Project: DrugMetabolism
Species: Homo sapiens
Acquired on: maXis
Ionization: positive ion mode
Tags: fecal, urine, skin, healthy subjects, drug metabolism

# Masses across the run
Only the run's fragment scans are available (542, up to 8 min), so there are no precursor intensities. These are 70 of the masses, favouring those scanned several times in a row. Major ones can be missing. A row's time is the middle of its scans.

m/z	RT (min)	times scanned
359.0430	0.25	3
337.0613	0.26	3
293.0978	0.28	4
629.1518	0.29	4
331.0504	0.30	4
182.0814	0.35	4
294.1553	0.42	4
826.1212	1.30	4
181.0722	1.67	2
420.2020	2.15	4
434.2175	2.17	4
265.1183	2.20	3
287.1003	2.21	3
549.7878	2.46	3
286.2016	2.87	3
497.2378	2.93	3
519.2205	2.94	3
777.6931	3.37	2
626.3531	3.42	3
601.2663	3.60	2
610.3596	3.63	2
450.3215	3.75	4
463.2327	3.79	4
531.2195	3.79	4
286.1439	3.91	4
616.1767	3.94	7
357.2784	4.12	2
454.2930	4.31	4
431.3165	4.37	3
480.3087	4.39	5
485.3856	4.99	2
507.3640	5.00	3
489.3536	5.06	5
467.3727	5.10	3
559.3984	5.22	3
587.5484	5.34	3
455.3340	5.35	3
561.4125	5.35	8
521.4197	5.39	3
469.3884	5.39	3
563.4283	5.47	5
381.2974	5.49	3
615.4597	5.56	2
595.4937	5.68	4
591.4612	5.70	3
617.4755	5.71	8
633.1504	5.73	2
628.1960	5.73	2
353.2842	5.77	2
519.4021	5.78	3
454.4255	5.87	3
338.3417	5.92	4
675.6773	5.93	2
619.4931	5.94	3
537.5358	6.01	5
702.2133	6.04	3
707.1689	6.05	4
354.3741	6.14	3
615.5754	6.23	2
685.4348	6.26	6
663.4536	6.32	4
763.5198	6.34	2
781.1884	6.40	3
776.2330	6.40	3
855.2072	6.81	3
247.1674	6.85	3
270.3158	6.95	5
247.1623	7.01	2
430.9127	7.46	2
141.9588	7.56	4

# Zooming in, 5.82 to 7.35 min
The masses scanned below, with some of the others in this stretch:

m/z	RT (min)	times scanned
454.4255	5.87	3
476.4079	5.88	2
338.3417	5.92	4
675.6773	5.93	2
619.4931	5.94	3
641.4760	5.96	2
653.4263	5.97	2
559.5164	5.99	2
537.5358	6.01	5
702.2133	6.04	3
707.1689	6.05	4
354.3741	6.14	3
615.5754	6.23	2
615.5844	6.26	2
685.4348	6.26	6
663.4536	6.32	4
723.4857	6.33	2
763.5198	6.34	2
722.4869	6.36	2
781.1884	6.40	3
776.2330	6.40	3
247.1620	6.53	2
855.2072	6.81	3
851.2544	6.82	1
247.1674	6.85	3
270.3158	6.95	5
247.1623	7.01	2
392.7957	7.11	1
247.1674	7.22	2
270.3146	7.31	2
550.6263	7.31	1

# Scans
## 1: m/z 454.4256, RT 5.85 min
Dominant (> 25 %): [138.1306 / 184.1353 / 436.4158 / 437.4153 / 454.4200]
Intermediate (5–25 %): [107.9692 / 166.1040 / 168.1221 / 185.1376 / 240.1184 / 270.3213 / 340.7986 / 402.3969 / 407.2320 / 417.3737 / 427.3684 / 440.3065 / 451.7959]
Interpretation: A weak lead: Cer 28:1;O2, C28H55NO3, [M+H]+. Much of the strong signal is not assigned to this ion.

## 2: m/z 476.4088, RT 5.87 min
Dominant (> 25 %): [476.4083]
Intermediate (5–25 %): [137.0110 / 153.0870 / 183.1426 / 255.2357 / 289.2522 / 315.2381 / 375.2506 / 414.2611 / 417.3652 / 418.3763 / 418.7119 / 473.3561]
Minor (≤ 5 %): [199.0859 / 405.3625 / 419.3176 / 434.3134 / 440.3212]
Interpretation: Appears at about the same time as scan 1, and together they fit one molecule, C28H55NO3, as [M+H]+ there and [M+Na]+ here. So this ion is probably C28H55NNaO3+.

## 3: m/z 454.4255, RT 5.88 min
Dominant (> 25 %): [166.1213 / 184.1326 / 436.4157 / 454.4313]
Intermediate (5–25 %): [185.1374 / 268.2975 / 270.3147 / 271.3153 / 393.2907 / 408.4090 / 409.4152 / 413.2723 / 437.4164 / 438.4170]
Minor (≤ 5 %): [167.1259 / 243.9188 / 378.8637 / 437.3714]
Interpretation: Ion formula probably C28H56NO3+. This scan alone may not settle the call.

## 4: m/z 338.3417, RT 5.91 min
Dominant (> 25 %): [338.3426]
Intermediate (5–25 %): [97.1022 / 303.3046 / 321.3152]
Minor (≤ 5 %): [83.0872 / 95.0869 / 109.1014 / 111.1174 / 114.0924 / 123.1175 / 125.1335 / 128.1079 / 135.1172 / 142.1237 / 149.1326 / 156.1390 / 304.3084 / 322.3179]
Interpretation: A weak lead: FA 22:1 amide, C22H43NO, [M+H]+.
Peak assignments: m/z 95.0869 C7H11+; m/z 97.1022 C7H13+; m/z 109.1014 C8H13+; m/z 111.1174 C8H15+; m/z 114.0924 C6H12NO+; m/z 123.1175 C9H15+; m/z 125.1335 C9H17+; m/z 128.1079 C7H14NO+; m/z 135.1172 C10H15+; m/z 142.1237 C8H16NO+; m/z 149.1326 C11H17+; m/z 156.1390 C9H18NO+; m/z 303.3046 C22H39+ loss of H2O + NH3; m/z 321.3152 C22H41O+ loss of NH3; m/z 338.3426 C22H44NO+ (precursor)

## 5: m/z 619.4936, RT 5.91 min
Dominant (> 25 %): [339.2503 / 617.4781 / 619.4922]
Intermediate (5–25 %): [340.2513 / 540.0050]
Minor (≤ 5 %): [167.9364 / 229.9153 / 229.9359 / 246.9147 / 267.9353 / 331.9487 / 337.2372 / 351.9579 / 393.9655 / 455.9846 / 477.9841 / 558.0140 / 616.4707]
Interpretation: Ion formula probably C38H67O6+. This scan alone may not settle the call.

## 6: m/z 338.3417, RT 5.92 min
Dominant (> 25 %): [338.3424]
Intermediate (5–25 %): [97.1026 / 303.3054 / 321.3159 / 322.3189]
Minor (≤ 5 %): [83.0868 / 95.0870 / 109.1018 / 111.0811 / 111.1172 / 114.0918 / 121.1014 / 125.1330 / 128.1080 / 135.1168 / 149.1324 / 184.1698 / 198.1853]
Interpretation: A weak lead: FA 22:1 amide, C22H43NO, [M+H]+.
Peak assignments: m/z 83.0868 C6H11+; m/z 97.1026 C7H13+; m/z 109.1018 C8H13+; m/z 111.0811 C7H11O+; m/z 111.1172 C8H15+; m/z 114.0918 C6H12NO+; m/z 121.1014 C9H13+; m/z 125.1330 C9H17+; m/z 128.1080 C7H14NO+; m/z 135.1168 C10H15+; m/z 149.1324 C11H17+; m/z 184.1698 C11H22NO+; m/z 198.1853 C12H24NO+; m/z 303.3054 C22H39+ loss of H2O + NH3; m/z 321.3159 C22H41O+ loss of NH3; m/z 338.3424 C22H44NO+ (precursor)

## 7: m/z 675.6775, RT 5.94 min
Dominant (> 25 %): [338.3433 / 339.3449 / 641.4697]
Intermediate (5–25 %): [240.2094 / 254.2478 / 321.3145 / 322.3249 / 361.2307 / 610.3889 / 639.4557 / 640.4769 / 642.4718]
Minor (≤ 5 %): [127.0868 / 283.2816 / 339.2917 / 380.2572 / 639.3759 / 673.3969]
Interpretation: Elutes with scan 4, and the two masses fit one molecule, C22H43NO, as [M+H]+ there and [2M+H]+ here. So this ion is probably C44H87N2O2+.

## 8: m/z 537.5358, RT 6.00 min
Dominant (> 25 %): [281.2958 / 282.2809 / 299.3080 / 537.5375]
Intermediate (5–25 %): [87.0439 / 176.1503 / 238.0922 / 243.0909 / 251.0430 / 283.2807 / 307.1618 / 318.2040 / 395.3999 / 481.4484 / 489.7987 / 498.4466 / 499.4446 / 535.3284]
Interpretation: Ion C34H69N2O2+, likely [M+H]+ of C34H68N2O2; structure open.
Candidates for C34H68N2O2 [M+H]+, with the chance of each: N-[2-(hexadecanoylamino)ethyl]hexadecanamide, CCCCCCCCCCCCCCCC(=O)NCCNC(=O)CCCCCCCCCCCCCCC 39%; 2-hexyl-N-[2-(2-hexyldecanoylamino)ethyl]decanamide, CCCCCCCCC(CCCCCC)C(=O)NCCNC(=O)C(CCCCCC)CCCCCCCC 9%; not listed 52%
Peak assignments: m/z 87.0439 C4H7O2+; m/z 281.2958 C18H37N2+; m/z 282.2809 C18H36NO+; m/z 299.3080 C18H39N2O+; m/z 395.3999 C25H51N2O+; m/z 537.5375 C34H69N2O2+ (precursor)

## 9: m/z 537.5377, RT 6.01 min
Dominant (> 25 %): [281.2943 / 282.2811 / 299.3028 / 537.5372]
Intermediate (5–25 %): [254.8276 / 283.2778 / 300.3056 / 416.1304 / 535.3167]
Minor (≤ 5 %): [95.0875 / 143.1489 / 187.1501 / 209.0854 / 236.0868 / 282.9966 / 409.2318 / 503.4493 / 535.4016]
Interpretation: Composition C34H69N2O2+; not identified further. This scan alone may not settle the call.

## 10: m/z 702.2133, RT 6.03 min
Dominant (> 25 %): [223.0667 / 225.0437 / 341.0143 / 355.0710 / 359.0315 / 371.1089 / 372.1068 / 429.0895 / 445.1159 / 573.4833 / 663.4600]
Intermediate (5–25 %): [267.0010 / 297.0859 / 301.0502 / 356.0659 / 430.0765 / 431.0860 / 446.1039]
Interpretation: Reads as siloxane background ion. This scan alone may not settle the call.

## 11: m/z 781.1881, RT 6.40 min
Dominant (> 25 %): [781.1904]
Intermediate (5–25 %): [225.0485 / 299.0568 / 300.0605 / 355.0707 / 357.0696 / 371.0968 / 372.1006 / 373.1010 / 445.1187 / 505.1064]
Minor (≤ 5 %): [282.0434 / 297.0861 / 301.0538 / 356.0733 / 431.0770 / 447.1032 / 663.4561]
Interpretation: No confident formula. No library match.

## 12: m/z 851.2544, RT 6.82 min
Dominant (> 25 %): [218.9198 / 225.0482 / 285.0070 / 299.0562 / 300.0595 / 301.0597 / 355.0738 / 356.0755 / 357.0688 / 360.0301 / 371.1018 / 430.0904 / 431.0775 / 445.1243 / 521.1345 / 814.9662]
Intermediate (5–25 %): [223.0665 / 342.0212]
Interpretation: Reads as siloxane background ion. This scan alone may not settle the call.

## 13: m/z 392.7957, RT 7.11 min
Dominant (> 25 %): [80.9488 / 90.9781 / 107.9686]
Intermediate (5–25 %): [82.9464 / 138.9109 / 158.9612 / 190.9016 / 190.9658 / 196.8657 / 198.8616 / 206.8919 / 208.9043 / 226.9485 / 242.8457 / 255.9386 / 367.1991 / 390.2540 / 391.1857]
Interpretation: Reads as inorganic or metal-containing ion.

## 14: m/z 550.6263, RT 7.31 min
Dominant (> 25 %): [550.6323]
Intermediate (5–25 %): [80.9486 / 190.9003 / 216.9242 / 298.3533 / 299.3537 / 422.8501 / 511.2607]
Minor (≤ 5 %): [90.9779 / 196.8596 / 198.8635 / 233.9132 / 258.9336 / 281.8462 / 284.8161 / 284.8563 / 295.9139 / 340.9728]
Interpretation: Reads as inorganic or metal-containing ion.

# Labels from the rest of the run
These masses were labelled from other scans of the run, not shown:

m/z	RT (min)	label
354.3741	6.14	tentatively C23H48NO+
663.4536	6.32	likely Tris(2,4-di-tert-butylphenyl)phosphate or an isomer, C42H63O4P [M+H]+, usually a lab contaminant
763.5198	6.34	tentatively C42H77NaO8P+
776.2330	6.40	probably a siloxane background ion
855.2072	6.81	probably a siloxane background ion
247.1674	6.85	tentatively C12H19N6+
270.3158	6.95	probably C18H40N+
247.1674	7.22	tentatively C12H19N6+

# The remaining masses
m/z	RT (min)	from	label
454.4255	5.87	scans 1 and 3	tentatively Cer 28:1;O2, C28H55NO3 [M+H]+ (the spectrum may be mixed)
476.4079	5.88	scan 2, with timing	probably [M+Na]+ of the molecule that gives 454.4255 (tentatively Cer 28:1;O2)
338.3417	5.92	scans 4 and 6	tentatively FA 22:1 amide, C22H43NO [M+H]+, usually a lab contaminant
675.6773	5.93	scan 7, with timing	probably [2M+H]+ of the molecule that gives 338.3417 (tentatively FA 22:1 amide), usually a lab contaminant
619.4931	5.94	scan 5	tentatively C38H67O6+
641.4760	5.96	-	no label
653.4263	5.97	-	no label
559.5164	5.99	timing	probably [M+Na]+ of the molecule that gives 537.5358 (C34H68N2O2)
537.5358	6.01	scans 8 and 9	probably C34H68N2O2 [M+H]+
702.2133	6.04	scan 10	probably a siloxane background ion
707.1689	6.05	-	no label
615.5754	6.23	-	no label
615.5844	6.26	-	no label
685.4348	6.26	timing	probably [M+Na]+ of the molecule that gives 663.4536 (likely Tris(2,4-di-tert-butylphenyl)phosphate or an isomer), usually a lab contaminant
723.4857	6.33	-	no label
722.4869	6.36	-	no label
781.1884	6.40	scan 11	no label
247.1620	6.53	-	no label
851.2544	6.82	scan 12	probably a siloxane background ion
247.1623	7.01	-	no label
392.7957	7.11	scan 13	probably an inorganic or metal-containing ion
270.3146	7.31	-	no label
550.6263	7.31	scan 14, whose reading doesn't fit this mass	no label

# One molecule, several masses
- At 5.87 min, 2 masses probably come from one molecule, tentatively Cer 28:1;O2 (C28H55NO3): 454.4255 [M+H]+ and 476.4079 [M+Na]+.
- At 5.92 min, 2 masses probably come from one molecule, tentatively FA 22:1 amide (C22H43NO), usually a lab contaminant: 338.3417 [M+H]+ and 675.6773 [2M+H]+.
- At 6.01 min, 2 masses probably come from one molecule, C34H68N2O2: 537.5358 [M+H]+ and 559.5164 [M+Na]+.
- At 6.32 min, 2 masses probably come from one molecule, likely Tris(2,4-di-tert-butylphenyl)phosphate or an isomer (C42H63O4P), usually a lab contaminant: 663.4536 [M+H]+ and 685.4348 [M+Na]+.